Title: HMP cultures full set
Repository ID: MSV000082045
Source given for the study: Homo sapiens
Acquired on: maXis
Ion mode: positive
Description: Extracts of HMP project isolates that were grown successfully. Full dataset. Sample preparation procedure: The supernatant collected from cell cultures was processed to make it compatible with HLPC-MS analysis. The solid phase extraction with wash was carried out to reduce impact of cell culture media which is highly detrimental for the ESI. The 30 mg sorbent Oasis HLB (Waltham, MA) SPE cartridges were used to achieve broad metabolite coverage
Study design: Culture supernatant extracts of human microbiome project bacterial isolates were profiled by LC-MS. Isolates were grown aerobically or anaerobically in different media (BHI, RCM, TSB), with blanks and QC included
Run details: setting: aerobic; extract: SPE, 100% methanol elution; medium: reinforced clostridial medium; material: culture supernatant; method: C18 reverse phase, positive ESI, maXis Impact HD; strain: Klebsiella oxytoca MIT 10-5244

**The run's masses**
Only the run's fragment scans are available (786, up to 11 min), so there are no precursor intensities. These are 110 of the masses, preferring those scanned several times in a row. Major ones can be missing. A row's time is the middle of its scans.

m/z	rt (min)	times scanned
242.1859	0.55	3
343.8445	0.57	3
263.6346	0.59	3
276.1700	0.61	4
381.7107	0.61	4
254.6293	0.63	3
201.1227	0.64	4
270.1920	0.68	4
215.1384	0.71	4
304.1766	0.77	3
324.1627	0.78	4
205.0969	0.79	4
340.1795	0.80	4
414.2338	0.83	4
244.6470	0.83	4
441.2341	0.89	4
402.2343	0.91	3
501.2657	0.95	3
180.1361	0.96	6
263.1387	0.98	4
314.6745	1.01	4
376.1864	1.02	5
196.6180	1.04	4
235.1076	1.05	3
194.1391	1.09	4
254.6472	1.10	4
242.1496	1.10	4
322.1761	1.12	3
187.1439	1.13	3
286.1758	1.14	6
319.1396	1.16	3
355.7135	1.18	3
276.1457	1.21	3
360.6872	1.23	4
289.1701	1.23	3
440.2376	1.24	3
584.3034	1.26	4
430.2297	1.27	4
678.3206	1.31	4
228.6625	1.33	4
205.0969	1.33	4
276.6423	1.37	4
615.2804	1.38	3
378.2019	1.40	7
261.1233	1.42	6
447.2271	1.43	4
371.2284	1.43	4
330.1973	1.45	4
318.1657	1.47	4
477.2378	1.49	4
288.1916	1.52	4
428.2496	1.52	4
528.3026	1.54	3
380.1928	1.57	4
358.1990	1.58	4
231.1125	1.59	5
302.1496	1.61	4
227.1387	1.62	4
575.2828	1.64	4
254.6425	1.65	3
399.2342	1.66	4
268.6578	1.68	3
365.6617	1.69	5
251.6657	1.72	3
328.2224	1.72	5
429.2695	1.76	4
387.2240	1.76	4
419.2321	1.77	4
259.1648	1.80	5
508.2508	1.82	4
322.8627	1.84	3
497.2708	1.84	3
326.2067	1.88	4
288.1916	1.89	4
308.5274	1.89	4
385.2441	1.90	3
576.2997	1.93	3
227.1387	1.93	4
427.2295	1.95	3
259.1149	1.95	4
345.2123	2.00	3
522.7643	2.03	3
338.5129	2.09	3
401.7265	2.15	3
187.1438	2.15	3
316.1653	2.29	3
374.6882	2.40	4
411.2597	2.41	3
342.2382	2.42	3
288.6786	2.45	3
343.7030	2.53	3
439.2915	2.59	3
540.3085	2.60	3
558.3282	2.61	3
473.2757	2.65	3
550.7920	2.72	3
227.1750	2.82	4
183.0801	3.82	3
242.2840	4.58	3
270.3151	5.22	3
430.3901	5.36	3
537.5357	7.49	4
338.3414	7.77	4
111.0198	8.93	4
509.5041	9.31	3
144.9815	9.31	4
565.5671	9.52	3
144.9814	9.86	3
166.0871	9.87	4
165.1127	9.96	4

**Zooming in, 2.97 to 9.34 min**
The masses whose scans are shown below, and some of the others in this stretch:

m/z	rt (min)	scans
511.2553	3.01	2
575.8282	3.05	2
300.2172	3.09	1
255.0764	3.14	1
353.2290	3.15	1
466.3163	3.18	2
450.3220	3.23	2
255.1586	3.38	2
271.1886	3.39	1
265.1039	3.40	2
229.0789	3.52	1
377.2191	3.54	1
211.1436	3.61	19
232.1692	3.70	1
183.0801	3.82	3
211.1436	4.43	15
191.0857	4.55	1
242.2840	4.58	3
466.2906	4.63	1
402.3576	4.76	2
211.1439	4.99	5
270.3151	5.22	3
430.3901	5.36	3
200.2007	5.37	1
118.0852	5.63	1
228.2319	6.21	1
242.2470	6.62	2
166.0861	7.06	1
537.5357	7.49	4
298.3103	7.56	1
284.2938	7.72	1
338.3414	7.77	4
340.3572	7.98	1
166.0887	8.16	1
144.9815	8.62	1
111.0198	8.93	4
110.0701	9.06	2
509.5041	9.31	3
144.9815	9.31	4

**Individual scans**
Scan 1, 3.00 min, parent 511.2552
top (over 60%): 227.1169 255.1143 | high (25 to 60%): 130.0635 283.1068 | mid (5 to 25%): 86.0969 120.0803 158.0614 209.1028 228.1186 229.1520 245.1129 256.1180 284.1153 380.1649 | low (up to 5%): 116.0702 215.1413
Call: Likely formula C27H34N4O6 ([M+H]+, ion C27H35N4O6+). Confidence 0.93.
Peaks: m/z 86.0969 C5H12N+; m/z 116.0702 C5H10NO2+; m/z 215.1413 C15H19O+; m/z 227.1169 C14H15N2O+; m/z 245.1129 C10H17N2O5+; m/z 255.1143 C20H15+; m/z 283.1068 C16H15N2O3+; m/z 284.1153 C16H16N2O3+•; m/z 380.1649 C26H22NO2+

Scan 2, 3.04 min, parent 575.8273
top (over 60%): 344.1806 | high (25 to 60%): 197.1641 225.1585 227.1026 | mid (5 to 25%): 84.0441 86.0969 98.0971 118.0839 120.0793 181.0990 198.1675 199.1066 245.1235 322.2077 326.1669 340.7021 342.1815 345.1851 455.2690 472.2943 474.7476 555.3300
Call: Fragments with one fitting formula: 98.0971 C6H12N+, 86.0969 C5H12N+, 84.0441 C4H6NO+. Formula: undetermined. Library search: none.

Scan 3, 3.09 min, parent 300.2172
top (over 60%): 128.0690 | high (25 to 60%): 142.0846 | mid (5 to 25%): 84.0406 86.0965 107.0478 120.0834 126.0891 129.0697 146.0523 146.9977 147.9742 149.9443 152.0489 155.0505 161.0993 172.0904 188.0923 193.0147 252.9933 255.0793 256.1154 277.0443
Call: Fragments with one fitting formula: 86.0965 C5H12N+. Tentative formulas, best first: C16H30NO4+, score 0.27. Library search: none.

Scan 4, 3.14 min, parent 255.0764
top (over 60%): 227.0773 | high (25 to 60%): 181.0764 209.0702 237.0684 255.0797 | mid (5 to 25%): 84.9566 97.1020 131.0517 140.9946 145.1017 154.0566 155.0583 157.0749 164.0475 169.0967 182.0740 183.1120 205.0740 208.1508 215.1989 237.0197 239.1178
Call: Likely formula C14H10N2O3 ([M+H]+, ion C14H11N2O3+).

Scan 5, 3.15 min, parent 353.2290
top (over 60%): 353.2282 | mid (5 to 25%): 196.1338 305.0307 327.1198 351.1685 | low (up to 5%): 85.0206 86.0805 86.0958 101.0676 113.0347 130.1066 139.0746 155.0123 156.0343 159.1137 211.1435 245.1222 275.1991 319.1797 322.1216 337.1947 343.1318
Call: Fragments with one fitting formula: 86.0958 C5H12N+. Formula: undetermined. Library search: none.

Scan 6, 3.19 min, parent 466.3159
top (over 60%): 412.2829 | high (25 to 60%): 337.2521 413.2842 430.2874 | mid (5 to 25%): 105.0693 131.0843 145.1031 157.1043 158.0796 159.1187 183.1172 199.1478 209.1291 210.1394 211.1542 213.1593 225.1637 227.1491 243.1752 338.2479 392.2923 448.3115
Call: Composition C26H44NO6+; not identified further. Confidence 0.99. Class: Steroids and steroid derivatives.
Peaks: m/z 105.0693 C8H9+; m/z 131.0843 C10H11+; m/z 158.0796 C7H12NO3+; m/z 183.1172 C14H15+; m/z 199.1478 C15H19+; m/z 210.1394 C16H18+•; m/z 225.1637 C17H21+; m/z 243.1752 C17H23O+; m/z 337.2521 C24H33O+; m/z 338.2479 C23H32NO+; m/z 412.2829 C26H38NO3+ loss of 3 H2O

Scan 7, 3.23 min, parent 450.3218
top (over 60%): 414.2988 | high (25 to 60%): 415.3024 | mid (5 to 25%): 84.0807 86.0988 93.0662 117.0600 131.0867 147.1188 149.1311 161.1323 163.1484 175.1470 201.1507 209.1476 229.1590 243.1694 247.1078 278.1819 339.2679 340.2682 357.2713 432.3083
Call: Likely formula C26H43NO5 ([M+H]+, ion C26H44NO5+). Confidence 0.90. Class: Steroids and steroid derivatives.
Peaks: m/z 84.0807 C5H10N+; m/z 149.1311 C11H17+; m/z 161.1323 C12H17+; m/z 163.1484 C12H19+; m/z 175.1470 C13H19+; m/z 201.1507 C14H19N+•; m/z 229.1590 C16H21O+; m/z 339.2679 C24H35O+; m/z 414.2988 C26H40NO3+ loss of 2 H2O; m/z 432.3083 C26H42NO4+ loss of H2O
Possible structures for C26H43NO5 [M+H]+ (probability): 25% glycodeoxycholic acid, CC(CCC(=O)NCC(=O)O)C1CCC2C3CCC4CC(O)CCC4(C)C3CC(O)C12C; 3% Glycohyodeoxycholic acid, CC(CCC(=O)NCC(=O)O)C1CCC2C3CC(O)C4CC(O)CCC4(C)C3CCC12C; 72% none of these

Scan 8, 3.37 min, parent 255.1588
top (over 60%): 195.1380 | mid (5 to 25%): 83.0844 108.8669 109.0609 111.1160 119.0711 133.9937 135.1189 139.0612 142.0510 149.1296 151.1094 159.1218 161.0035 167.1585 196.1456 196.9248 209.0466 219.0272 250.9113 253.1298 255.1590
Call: Likely formula C14H22O4 ([M+H]+, ion C14H23O4+). Confidence 0.77.
Peaks: m/z 83.0844 C6H11+; m/z 111.1160 C8H15+; m/z 119.0711 C5H11O3+; m/z 195.1380 C12H19O2+ loss of C2H4O2; m/z 255.1590 C14H23O4+ precursor

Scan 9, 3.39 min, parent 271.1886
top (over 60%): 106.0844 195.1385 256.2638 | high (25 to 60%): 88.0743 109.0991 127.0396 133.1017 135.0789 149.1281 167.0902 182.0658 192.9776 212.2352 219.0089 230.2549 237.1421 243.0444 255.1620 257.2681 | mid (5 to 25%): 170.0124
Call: Formula: undetermined. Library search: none.

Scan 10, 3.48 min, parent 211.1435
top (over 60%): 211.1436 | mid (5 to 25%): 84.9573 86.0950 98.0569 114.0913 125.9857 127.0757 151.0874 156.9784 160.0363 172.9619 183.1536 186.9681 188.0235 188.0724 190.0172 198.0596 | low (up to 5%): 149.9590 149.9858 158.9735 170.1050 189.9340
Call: [M+H]+ of C11H18N2O2; a weak lead is Cyclo(proline-leucine), CC(C)CC1NC(=O)C2CCCN2C1=O or something close to it.

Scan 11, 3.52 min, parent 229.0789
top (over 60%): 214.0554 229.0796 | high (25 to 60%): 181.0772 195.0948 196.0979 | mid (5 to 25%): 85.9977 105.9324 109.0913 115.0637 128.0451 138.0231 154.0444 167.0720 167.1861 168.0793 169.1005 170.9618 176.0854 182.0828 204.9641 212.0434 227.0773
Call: Likely formula C13H12N2S ([M+H]+, ion C13H13N2S+). Confidence 0.83.
Peaks: m/z 167.0720 C12H9N+•; m/z 168.0793 C12H10N+ loss of CH3NS; m/z 169.1005 C13H13+ loss of N2S; m/z 182.0828 C12H10N2+•; m/z 196.0979 C13H12N2+•; m/z 214.0554 C12H10N2S+•
Possible structures for C13H12N2S [M+H]+ (probability): 12% 10-methyl-3-phenothiazinamine, CN1c2ccccc2Sc2cc(N)ccc21; 7% 4-isothiocyanato-N,N-dimethylnaphthalen-1-amine, CN(C)c1ccc(N=C=S)c2ccccc12; 3% 1-methyl-4-methylthio-beta-carboline, CSc1cnc(C)c2[nH]c3ccccc3c12; 78% none of these

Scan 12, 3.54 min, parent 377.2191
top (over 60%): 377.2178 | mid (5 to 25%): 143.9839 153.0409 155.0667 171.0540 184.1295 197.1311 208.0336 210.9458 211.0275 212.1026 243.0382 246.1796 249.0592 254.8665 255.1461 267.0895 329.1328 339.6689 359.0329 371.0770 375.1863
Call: Ion formula probably C22H30N2NaO2+. Another ion of the same compound would help confirm this.

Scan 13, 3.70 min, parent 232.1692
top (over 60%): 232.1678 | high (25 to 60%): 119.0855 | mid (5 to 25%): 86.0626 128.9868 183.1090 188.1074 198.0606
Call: Likely formula C15H21NO ([M+H]+, ion C15H22NO+). Confidence 0.73.
Peaks: m/z 119.0855 C9H11+; m/z 188.1074 C12H14NO+ loss of C3H8; m/z 232.1678 C15H22NO+ precursor

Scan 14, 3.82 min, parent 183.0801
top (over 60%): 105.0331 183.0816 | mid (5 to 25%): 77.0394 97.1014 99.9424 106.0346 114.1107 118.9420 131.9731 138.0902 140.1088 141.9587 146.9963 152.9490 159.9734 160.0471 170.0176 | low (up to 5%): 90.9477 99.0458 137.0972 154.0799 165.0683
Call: Neutral losses: C6H6 to 105.0331. Tentative formulas, best first: C13H11O+, score 0.53. Assuming C13H11O+: fragment formulas: 165.0683 C13H9+, 105.0331 C7H5O+, 77.0394 C6H5+. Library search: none.

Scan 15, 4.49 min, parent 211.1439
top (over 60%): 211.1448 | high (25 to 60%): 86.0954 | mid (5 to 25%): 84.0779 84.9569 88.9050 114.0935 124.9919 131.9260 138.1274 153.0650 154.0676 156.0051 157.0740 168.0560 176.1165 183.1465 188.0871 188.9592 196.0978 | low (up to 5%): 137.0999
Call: Likely formula C11H18N2O2 ([M+H]+, ion C11H19N2O2+).

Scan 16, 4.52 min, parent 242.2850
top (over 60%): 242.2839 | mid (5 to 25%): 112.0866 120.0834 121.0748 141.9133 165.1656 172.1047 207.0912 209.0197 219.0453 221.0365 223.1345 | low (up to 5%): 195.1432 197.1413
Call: Ion formula probably C16H36N+. This scan alone may not settle the call.

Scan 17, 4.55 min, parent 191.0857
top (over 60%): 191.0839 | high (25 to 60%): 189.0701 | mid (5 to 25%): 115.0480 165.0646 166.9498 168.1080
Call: Ion formula probably C15H11+.

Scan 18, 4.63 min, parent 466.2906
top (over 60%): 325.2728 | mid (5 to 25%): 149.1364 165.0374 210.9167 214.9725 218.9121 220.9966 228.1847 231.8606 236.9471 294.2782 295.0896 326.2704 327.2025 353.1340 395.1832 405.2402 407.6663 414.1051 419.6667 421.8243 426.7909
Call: [M+H]+ of LPE 17:1, C22H44NO7P (rule-based lipid annotation).
Peaks: m/z 294.2782 C19H36NO+; m/z 325.2728 C20H37O3+; m/z 326.2704 C19H36NO3+; m/z 405.2402 C20H38O6P+ loss of C2H7NO

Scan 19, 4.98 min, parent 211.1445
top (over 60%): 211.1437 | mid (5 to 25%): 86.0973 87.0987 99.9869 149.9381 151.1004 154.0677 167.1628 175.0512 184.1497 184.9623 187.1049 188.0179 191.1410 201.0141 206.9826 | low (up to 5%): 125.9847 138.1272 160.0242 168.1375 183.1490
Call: Likely formula C11H18N2O2 ([M+H]+, ion C11H19N2O2+).

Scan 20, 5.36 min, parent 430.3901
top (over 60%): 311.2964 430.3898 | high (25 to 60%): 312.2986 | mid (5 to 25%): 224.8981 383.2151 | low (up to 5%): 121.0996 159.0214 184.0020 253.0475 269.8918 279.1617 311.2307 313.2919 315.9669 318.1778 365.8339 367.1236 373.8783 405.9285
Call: Composition C25H52NO4+; not identified further. This scan alone may not settle the call.

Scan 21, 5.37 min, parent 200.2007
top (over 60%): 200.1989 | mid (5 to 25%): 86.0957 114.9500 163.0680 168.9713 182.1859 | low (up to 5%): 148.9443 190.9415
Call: Likely formula C12H25NO ([M+H]+, ion C12H26NO+).

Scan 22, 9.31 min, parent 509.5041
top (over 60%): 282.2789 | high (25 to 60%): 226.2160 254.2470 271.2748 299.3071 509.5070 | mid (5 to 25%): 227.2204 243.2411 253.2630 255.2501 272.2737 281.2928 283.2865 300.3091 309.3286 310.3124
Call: Likely formula C32H64N2O2 ([M+H]+, ion C32H65N2O2+). Confidence 0.93. Class: Fatty Acyls.
Peaks: m/z 226.2160 C14H28NO+; m/z 243.2411 C14H31N2O+; m/z 253.2630 C16H33N2+; m/z 254.2470 C16H32NO+; m/z 271.2748 C16H35N2O+; m/z 281.2928 C18H37N2+; m/z 282.2789 C18H36NO+; m/z 299.3071 C18H39N2O+; m/z 509.5070 C32H65N2O2+ precursor
Possible structures for C32H64N2O2 [M+H]+ (probability): 50% N-[2-(tetradecanoylamino)ethyl]hexadecanamide, CCCCCCCCCCCCCCCC(=O)NCCNC(=O)CCCCCCCCCCCCC; 50% none of these

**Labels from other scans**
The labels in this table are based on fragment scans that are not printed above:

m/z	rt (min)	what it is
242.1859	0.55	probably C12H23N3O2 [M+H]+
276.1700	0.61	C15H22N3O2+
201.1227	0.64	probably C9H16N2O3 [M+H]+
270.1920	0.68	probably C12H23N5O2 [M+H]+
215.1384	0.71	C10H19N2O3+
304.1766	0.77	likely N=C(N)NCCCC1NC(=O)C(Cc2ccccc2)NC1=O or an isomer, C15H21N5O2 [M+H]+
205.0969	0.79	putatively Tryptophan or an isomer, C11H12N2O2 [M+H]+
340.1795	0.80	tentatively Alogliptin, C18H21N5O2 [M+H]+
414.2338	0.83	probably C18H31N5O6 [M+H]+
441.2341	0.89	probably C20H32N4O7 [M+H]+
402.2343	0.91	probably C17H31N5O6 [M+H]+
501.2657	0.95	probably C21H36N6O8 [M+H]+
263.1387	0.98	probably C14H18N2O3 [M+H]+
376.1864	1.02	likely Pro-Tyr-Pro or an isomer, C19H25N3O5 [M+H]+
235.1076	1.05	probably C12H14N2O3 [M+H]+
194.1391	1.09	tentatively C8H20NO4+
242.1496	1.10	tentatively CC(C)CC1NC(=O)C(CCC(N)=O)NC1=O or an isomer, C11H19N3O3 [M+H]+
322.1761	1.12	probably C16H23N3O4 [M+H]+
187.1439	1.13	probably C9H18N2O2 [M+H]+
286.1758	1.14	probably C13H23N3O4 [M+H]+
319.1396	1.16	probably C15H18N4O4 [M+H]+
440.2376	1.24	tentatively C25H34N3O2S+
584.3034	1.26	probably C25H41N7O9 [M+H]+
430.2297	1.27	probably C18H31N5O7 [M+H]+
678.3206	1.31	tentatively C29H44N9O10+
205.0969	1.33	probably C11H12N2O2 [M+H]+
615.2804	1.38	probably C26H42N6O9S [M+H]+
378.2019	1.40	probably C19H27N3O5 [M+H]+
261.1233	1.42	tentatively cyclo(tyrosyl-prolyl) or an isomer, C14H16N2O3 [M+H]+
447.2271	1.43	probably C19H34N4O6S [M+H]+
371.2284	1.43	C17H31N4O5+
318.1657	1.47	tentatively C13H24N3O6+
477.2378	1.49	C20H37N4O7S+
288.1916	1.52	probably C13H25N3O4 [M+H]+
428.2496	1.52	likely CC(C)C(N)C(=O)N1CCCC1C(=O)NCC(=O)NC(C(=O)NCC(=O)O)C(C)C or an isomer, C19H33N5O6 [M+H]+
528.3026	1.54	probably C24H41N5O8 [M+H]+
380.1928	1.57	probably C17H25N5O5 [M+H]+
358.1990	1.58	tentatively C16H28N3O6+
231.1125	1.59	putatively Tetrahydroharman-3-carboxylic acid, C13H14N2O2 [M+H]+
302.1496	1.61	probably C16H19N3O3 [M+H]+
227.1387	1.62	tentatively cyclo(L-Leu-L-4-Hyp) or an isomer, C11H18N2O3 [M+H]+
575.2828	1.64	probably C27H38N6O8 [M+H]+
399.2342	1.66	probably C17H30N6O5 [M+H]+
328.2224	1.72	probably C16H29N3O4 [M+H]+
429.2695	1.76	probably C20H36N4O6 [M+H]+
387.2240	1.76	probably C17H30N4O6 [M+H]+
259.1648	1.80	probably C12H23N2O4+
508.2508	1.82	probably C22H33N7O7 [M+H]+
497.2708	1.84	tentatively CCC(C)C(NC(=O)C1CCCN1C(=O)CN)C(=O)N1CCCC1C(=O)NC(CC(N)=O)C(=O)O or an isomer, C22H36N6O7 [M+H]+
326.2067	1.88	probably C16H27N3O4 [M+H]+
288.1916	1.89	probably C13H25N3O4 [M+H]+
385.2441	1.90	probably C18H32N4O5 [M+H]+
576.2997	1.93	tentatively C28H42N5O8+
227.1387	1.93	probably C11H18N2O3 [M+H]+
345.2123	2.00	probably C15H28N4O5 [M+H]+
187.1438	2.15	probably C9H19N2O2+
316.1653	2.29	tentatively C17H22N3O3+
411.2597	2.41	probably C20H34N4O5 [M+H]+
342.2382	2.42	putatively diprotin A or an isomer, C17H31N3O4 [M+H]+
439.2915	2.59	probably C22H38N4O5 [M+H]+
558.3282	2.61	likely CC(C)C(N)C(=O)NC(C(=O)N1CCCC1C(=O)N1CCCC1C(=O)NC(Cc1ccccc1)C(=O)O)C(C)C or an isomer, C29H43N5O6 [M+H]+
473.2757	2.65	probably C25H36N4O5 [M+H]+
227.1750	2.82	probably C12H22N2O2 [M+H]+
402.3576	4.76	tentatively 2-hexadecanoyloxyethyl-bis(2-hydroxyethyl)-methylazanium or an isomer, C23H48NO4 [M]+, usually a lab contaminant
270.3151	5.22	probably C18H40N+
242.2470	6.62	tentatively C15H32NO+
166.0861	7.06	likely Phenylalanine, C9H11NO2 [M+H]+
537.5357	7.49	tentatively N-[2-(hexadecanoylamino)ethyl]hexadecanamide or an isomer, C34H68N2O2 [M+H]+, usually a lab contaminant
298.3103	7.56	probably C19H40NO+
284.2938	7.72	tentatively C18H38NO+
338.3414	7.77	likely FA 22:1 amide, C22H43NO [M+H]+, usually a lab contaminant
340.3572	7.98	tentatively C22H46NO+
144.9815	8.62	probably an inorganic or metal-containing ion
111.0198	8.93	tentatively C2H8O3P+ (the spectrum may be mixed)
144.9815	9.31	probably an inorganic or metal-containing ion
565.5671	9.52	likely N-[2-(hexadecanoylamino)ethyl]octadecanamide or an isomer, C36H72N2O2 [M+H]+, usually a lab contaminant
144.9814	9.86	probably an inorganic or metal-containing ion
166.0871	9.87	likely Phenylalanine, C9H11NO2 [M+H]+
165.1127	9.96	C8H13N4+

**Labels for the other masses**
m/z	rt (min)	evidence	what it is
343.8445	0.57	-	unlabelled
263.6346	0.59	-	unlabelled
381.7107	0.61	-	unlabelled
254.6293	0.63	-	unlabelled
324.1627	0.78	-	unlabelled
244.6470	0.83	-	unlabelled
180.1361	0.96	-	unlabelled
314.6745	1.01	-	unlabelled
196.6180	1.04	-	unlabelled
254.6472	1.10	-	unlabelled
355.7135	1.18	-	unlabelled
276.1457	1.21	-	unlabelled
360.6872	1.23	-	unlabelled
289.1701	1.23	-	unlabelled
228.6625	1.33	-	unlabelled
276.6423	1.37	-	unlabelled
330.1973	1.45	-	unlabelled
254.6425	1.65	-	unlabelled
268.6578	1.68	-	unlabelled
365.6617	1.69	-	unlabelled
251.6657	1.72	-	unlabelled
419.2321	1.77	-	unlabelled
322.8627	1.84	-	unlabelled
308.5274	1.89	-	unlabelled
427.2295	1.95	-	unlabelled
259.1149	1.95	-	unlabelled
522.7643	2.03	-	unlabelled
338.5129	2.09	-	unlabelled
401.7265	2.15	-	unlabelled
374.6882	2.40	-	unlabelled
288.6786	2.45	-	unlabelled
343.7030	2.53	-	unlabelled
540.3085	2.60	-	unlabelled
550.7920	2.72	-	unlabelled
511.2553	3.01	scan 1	probably C27H34N4O6 [M+H]+
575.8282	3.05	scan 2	unlabelled
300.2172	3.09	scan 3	unlabelled
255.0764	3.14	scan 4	probably C14H10N2O3 [M+H]+
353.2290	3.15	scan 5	unlabelled
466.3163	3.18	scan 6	C26H44NO6+
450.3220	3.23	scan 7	probably C26H43NO5 [M+H]+
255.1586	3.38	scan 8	probably C14H22O4 [M+H]+
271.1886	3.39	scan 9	unlabelled
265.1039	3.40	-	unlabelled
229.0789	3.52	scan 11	probably C13H12N2S [M+H]+
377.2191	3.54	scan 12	tentatively C22H30N2NaO2+
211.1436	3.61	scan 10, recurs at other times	tentatively Cyclo(proline-leucine) or an isomer, C11H18N2O2 [M+H]+ (perhaps background, or a peak's tail)
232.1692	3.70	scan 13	probably C15H21NO [M+H]+
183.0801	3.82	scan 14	unlabelled
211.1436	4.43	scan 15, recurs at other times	probably C11H18N2O2 [M+H]+ (perhaps background, or a peak's tail)
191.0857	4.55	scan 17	tentatively C15H11+
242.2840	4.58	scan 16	tentatively C16H36N+
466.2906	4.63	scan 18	LPE 17:1, C22H44NO7P [M+H]+
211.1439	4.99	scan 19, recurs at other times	probably C11H18N2O2 [M+H]+ (perhaps background, or a peak's tail)
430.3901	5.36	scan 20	probably C25H52NO4+
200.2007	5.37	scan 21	probably C12H25NO [M+H]+
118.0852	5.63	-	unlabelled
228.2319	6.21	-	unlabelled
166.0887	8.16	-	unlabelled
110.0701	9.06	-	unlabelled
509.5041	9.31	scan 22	probably C32H64N2O2 [M+H]+